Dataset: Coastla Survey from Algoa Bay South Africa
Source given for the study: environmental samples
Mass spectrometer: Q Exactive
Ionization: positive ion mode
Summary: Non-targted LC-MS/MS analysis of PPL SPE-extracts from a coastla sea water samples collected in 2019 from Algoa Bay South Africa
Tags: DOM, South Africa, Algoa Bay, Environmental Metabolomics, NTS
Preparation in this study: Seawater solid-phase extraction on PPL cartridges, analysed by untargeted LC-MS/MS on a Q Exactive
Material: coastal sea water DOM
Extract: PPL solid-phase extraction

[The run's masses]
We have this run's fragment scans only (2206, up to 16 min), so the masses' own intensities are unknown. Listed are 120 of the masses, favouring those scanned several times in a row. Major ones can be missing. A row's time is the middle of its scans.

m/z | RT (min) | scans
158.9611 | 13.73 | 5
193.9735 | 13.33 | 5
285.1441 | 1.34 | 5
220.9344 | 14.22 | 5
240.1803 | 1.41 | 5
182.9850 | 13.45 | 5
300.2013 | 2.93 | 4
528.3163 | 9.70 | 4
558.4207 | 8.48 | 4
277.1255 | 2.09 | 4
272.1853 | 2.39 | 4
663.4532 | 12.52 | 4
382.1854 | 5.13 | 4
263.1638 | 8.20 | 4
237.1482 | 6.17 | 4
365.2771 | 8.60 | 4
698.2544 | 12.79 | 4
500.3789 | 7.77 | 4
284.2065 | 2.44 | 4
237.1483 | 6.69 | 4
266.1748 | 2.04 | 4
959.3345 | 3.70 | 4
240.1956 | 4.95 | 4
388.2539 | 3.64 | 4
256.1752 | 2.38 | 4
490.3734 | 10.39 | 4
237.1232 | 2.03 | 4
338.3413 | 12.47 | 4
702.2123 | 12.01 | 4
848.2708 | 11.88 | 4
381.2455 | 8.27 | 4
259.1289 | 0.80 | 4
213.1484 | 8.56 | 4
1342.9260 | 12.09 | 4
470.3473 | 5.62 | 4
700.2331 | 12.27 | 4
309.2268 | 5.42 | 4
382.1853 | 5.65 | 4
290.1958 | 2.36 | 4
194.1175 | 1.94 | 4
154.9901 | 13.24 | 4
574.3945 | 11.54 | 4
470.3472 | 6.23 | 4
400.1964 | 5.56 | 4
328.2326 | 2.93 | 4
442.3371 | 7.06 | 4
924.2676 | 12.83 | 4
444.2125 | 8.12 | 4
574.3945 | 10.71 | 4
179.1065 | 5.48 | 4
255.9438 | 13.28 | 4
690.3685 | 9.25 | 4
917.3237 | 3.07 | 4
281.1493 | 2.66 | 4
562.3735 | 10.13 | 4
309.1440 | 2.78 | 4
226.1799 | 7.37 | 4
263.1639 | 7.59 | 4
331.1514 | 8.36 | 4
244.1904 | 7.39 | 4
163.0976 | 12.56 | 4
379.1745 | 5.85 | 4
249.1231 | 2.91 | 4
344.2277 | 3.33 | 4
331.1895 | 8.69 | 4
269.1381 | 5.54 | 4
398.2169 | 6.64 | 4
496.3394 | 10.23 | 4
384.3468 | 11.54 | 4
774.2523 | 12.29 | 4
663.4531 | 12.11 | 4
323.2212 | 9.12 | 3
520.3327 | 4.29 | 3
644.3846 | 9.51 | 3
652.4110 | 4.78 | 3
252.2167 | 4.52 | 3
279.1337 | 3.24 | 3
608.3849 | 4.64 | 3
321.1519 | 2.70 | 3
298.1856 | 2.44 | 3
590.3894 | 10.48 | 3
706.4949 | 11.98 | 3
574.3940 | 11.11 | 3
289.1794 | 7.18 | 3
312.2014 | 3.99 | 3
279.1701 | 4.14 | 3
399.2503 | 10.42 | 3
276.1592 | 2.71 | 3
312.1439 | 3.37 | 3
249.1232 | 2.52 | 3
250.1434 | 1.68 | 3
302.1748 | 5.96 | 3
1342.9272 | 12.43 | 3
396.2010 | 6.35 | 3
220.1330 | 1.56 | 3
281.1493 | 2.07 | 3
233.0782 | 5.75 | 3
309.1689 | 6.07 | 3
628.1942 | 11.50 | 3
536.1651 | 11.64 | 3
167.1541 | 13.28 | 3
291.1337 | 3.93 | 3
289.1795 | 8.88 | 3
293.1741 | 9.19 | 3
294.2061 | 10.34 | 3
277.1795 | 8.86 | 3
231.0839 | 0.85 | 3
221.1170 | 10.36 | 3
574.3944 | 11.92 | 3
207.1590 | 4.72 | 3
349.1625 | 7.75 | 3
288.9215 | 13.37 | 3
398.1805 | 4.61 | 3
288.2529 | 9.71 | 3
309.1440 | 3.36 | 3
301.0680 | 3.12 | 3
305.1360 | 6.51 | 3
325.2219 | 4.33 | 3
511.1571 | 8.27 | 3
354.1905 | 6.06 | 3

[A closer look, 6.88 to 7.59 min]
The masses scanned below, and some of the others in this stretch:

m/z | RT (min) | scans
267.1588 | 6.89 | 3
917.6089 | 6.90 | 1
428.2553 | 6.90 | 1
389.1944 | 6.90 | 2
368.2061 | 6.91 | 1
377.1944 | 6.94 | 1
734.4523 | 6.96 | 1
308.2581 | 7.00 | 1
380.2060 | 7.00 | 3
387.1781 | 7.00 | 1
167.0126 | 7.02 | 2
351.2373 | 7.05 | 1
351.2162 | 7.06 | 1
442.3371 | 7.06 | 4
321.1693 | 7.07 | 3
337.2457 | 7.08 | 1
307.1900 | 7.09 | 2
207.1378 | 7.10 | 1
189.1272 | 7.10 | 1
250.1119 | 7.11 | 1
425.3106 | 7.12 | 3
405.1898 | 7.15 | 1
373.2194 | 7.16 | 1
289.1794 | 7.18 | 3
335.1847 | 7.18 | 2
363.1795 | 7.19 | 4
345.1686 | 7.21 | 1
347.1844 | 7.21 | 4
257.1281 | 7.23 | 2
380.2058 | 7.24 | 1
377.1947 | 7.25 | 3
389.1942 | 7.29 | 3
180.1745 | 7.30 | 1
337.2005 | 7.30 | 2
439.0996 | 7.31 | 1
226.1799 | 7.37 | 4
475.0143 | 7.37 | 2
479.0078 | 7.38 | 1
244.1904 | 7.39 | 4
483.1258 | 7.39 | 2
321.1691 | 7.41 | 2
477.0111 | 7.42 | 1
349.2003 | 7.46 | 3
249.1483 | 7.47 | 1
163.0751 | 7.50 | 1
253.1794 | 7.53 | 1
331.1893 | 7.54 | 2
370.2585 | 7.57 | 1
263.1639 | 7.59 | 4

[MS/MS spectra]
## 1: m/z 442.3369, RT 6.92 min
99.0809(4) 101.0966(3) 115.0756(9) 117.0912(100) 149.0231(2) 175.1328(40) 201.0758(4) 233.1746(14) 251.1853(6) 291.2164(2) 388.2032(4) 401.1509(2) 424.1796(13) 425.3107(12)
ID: Fragment formulas: 175.1328 C9H19O3+, 117.0912 C6H13O2+. Likely PPG (7), CC(O)COC(C)COC(C)COC(C)COC(C)COC(C)COC(C)CO (C21H44O8, [M+NH4]+). Class: Organooxygen compounds.
Possible structures for C21H44O8 [M+NH4]+ (probability):
PPG (7), CC(O)COC(C)COC(C)COC(C)COC(C)COC(C)COC(C)CO: 0.74
CC(O)COCC(C)OCC(C)OCC(C)OCC(C)OCC(C)OCC(C)O: 0.04
other: 0.22

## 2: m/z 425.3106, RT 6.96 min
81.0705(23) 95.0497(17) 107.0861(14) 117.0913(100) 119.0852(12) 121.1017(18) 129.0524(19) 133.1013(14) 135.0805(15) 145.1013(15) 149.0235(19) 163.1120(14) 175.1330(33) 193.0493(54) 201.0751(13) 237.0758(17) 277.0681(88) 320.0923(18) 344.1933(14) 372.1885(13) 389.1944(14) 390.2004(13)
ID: Appears at about the same time as scan 1, and the two masses fit one molecule, C21H44O8, as [M+NH4]+ there and [M+H]+ here. Assigned ions: 175.1330 C9H19O3+, 117.0913 C6H13O2+. [M+H]+ of C21H44O8; probably PPG (7), CC(O)COC(C)COC(C)COC(C)COC(C)COC(C)COC(C)CO or a near isomer.
Possible structures for C21H44O8 [M+H]+ (probability):
PPG (7), CC(O)COC(C)COC(C)COC(C)COC(C)COC(C)COC(C)CO: 0.28
CC(O)COCC(C)OCC(C)OCC(C)OCC(C)OCC(C)OCC(C)O: 0.03
other: 0.69

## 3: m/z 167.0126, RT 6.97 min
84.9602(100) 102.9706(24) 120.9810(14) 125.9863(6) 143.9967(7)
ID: Reads as inorganic or metal-containing ion.

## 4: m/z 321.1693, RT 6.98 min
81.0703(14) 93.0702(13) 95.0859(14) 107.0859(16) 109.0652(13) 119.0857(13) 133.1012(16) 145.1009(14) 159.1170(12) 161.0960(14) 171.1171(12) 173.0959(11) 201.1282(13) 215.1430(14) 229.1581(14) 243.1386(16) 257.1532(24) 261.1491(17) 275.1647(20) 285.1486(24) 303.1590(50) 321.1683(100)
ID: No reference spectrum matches. No formula scored well. Mass differences fit H2O to 303.1590, 2 H2O to 285.1486, CH2O2 to 275.1647, CH2O2 + H2O to 257.1532. By mass alone: 133.1012 C10H13+, 119.0857 C9H11+, 107.0859 C8H11+, 95.0859 C7H11+, 81.0703 C6H9+.

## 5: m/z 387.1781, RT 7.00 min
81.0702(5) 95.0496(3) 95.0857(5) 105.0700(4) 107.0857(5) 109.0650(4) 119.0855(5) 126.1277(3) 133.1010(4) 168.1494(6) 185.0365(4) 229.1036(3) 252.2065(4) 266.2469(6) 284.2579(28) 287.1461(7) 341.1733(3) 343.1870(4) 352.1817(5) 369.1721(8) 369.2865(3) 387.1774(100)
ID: Tentative composition C20H28NaO6+. This scan alone may not settle the call.

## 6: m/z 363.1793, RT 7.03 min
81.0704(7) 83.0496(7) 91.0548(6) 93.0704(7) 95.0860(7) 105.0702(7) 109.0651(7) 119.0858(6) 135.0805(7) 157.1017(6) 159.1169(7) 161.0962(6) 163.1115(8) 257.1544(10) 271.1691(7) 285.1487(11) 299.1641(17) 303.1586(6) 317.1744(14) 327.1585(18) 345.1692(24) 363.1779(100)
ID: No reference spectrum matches. No formula scored well. Mass differences fit H2O to 345.1692, 2 H2O to 327.1585, CH2O2 to 317.1744, CH2O2 + H2O to 299.1641. By mass alone: 109.0651 C7H9O+, 95.0860 C7H11+, 93.0704 C7H9+, 83.0496 C5H7O+, 81.0704 C6H9+.

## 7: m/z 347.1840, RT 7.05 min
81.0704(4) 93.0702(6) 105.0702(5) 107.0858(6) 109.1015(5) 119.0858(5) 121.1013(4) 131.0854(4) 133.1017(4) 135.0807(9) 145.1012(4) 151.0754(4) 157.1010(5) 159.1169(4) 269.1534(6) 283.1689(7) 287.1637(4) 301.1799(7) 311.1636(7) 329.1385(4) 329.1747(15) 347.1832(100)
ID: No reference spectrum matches. No formula scored well. Mass differences fit H2O to 329.1747, 2 H2O to 311.1636, CH2O2 to 301.1799, CH2O2 + H2O to 283.1689. By mass alone: 135.0807 C9H11O+, 119.0858 C9H11+, 107.0858 C8H11+, 105.0702 C8H9+, 93.0702 C7H9+.

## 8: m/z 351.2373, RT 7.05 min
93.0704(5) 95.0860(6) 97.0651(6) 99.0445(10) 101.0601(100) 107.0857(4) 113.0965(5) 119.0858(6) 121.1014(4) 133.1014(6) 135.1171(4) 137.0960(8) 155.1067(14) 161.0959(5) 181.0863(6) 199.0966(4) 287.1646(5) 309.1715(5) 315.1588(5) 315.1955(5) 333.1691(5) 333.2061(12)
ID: Tentative composition C17H35O7+. This spectrum alone may not be enough to confirm it.

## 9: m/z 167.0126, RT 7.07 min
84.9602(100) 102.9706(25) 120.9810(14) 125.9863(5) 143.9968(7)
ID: Reads as inorganic or metal-containing ion.

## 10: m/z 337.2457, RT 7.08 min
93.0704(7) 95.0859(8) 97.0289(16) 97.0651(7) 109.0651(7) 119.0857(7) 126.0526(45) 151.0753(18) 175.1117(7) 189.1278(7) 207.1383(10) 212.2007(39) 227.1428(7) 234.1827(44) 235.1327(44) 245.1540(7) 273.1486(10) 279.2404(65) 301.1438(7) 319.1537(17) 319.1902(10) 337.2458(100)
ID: Peaks explained: 279.2404 C15H32N2NaO+, 234.1827 C13H25NNaO+, 212.2007 C13H26NO+, 151.0753 C9H11O2+, 126.0526 C4H9NNaO2+, 97.0289 C5H5O2+. Tentative composition C17H34N2NaO3+.
Possible structures for C17H34N2O3 [M+Na]+ (probability):
2-[3-(decanoylamino)propyl-dimethylazaniumyl]acetate, CCCCCCCCCC(=O)NCCC[N+](C)(C)CC(=O)[O-]: 0.17
CCCCCCCCCCC(=O)NCCN(CC)CC(=O)O (in silico): 0.05
other: 0.78

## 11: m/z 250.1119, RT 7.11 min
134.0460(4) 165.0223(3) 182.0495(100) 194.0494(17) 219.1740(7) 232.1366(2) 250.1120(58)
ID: Fragment formulas: 194.0494 C7H8N5S+, 182.0495 C6H8N5S+. [M+H]+ of C11H15N5S; best candidate, uncertain: N-(3-methylbut-2-enyl)-2-methylsulfanyl-7H-purin-6-amine, CSc1nc(NCC=C(C)C)c2[nH]cnc2n1.
Possible structures for C11H15N5S [M+H]+ (probability):
N-(3-methylbut-2-enyl)-2-methylsulfanyl-7H-purin-6-amine, CSc1nc(NCC=C(C)C)c2[nH]cnc2n1: 0.60
other: 0.40

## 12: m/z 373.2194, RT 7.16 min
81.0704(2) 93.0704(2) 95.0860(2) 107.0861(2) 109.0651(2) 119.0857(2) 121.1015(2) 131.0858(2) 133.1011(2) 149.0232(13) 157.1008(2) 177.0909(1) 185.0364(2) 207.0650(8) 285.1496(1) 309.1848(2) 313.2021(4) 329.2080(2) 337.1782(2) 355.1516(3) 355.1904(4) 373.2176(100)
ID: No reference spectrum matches. No formula scored well. By mass alone: 149.0232 C8H5O3+, 133.1011 C10H13+, 131.0858 C10H11+, 109.0651 C7H9O+, 93.0704 C7H9+. Possible markers: 149.0232 (phthalate).

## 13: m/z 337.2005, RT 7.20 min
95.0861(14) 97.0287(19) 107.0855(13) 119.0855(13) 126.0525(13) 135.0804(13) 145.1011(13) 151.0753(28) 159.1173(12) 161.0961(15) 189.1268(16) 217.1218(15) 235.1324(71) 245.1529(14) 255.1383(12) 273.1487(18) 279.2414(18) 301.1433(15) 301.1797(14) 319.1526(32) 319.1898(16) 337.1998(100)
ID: Assigned ions: 151.0753 C9H11O2+, 97.0287 C5H5O2+. The ion is C19H29O5+.

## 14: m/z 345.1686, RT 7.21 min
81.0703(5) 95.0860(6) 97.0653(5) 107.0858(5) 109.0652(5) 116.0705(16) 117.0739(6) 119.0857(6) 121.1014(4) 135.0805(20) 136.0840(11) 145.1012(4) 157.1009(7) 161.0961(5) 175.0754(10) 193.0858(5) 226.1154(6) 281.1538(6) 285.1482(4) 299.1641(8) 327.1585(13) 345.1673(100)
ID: Tentative composition C18H26NaO5+.

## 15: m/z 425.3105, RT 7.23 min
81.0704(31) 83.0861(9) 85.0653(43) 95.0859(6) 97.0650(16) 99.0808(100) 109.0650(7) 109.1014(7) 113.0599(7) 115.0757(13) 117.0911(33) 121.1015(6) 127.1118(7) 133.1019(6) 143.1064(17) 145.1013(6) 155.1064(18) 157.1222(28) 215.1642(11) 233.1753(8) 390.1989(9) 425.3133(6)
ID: This mass peaks at the same time as that of scan 1, and the two masses fit one molecule, C21H44O8, as [M+NH4]+ there and [M+H]+ here. So this ion is probably C21H45O8+.

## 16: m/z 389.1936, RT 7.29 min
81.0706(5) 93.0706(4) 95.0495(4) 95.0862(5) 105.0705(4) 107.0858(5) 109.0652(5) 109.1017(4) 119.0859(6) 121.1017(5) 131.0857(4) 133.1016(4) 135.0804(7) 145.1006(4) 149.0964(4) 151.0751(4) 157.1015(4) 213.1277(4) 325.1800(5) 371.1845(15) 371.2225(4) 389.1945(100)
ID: Peaks explained: 371.1845 C20H28NaO5+, 135.0804 C9H11O+. Tentative composition C20H30NaO6+.

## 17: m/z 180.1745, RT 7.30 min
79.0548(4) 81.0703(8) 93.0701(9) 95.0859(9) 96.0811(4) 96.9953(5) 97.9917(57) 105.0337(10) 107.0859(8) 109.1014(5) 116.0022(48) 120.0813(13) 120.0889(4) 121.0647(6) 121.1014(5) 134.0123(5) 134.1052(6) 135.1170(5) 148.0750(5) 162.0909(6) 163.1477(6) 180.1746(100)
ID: Fragment formulas: 107.0859 C8H11+, 95.0859 C7H11+, 93.0701 C7H9+, 81.0703 C6H9+. Tentative composition C12H22N+. Possibly formed in the source.

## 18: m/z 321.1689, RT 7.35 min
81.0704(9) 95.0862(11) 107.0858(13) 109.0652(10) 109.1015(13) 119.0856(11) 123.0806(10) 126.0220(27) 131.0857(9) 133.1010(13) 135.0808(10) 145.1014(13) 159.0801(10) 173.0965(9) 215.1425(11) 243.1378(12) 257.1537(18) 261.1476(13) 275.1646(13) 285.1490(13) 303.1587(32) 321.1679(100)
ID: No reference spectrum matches. No formula scored well. Mass differences fit H2O to 303.1587, 2 H2O to 285.1490, CH2O2 to 275.1646, CH2O2 + H2O to 257.1537. By mass alone: 145.1014 C11H13+, 133.1010 C10H13+, 119.0856 C9H11+, 109.1015 C8H13+, 107.0858 C8H11+.

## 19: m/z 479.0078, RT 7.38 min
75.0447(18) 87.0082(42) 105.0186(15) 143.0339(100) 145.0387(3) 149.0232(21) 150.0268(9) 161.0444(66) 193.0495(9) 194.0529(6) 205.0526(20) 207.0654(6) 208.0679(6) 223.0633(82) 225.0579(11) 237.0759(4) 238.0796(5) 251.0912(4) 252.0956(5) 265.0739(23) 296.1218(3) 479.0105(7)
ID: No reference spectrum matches. Tentative formulas, best first: C19H16BrN2O8+, score 0.13. By mass alone: 149.0232 C8H5O3+, 105.0186 C3H5O4+, 87.0082 C3H3O3+, 75.0447 C3H7O2+. Possible markers: 149.0232 (phthalate).

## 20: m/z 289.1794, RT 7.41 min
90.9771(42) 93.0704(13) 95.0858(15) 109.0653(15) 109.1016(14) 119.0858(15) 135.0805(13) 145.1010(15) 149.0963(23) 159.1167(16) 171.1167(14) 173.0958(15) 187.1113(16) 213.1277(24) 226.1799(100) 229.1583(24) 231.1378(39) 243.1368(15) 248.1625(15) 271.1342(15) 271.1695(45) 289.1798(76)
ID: Fragments: 271.1695 C18H23O2+, 231.1378 C15H19O2+, 213.1277 C15H17O+, 187.1113 C13H15O+, 159.1167 C12H15+, 149.0963 C10H13O+. The ion is C18H25O3+.

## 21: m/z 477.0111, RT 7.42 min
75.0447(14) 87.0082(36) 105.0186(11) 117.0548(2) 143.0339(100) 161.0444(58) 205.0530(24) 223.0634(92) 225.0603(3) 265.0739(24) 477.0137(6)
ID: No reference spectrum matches. Tentative formulas, best first: C12H17N2O14S2+, score 0.09. By mass alone: 105.0186 C3H5O4+, 87.0082 C3H3O3+, 75.0447 C3H7O2+.

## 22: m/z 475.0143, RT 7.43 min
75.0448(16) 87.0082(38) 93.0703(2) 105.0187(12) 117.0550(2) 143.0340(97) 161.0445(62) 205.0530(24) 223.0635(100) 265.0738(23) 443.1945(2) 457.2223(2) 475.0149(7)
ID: Reads as metal adduct ion.

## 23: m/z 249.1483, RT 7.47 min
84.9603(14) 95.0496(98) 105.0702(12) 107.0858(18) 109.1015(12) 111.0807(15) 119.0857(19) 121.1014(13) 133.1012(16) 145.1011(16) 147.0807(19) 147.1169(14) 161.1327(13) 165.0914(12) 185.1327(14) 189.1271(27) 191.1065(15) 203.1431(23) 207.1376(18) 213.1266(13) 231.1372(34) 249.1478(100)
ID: Assigned ions: 203.1431 C14H19O+, 189.1271 C13H17O+, 147.0807 C10H11O+, 95.0496 C6H7O+. Likely formula C15H20O3 ([M+H]+, ion C15H21O3+).

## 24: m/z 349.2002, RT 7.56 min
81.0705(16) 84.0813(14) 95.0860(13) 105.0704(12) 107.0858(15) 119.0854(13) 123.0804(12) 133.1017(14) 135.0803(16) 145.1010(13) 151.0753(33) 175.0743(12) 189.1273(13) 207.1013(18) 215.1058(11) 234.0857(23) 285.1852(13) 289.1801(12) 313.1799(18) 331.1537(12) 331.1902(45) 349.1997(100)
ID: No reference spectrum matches. No formula scored well. Mass differences fit H2O to 331.1902, 2 H2O to 313.1799, C2H4O2 to 289.1801, CH2O2 + H2O to 285.1852. By mass alone: 135.0803 C9H11O+, 133.1017 C10H13+, 107.0858 C8H11+, 84.0813 C5H10N+, 81.0705 C6H9+. Possible markers: 84.0813 (lysine or pipecolate immonium).

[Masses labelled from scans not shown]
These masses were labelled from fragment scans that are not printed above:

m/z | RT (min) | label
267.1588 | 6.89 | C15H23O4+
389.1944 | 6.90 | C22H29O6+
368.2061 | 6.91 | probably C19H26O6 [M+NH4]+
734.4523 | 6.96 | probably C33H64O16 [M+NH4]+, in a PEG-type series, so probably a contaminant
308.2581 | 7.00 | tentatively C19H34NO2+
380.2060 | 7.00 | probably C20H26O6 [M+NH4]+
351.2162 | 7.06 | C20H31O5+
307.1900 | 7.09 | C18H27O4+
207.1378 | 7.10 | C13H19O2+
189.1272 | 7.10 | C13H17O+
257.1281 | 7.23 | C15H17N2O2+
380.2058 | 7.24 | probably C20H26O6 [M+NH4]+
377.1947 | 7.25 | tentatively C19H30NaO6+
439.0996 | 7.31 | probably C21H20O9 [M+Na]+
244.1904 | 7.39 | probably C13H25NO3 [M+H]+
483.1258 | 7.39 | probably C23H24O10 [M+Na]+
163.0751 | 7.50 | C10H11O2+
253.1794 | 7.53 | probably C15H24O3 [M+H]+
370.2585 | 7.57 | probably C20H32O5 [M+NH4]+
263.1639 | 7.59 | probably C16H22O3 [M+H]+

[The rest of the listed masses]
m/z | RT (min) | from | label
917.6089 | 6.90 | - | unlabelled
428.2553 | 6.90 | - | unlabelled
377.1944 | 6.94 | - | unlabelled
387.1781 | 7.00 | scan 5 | tentatively C20H28NaO6+
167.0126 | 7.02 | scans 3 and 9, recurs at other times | probably an inorganic or metal-containing ion (perhaps background, or a peak's tail)
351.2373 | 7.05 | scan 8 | tentatively C17H35O7+
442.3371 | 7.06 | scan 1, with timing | probably [M+NH4]+ of the molecule that gives 425.3106 (likely PPG (7) or an isomer), usually a lab contaminant
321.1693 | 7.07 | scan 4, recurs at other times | unlabelled (perhaps background, or a peak's tail)
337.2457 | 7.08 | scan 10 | tentatively C17H34N2NaO3+
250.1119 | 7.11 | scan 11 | tentatively N-(3-methylbut-2-enyl)-2-methylsulfanyl-7H-purin-6-amine, C11H15N5S [M+H]+
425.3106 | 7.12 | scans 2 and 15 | likely PPG (7) or an isomer, C21H44O8 [M+H]+, usually a lab contaminant
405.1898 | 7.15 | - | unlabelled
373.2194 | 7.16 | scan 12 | unlabelled
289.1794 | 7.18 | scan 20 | C18H25O3+
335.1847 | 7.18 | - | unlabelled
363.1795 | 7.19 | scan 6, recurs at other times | unlabelled (perhaps background, or a peak's tail)
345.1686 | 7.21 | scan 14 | tentatively C18H26NaO5+
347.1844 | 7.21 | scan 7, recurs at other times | unlabelled (perhaps background, or a peak's tail)
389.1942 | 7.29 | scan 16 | tentatively C20H30NaO6+
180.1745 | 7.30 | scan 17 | tentatively C12H22N+
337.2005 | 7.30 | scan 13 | C19H29O5+
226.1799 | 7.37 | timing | probably [M+H-H2O]+ of the molecule that gives 244.1904 (C13H25NO3)
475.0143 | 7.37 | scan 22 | probably a metal adduct ion
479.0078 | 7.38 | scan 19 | unlabelled
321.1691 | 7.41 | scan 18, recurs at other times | unlabelled (perhaps background, or a peak's tail)
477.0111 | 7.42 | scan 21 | unlabelled
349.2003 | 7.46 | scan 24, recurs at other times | unlabelled (perhaps background, or a peak's tail)
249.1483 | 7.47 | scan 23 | probably C15H20O3 [M+H]+
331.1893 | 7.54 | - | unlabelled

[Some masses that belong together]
- At 7.12 min, 2 masses probably come from one molecule, likely PPG (7) or an isomer (C21H44O8), usually a lab contaminant: 425.3106 [M+H]+ and 442.3371 [M+NH4]+.
- At 7.39 min, 2 masses probably come from one molecule, C13H25NO3: 244.1904 [M+H]+ and 226.1799 [M+H-H2O]+.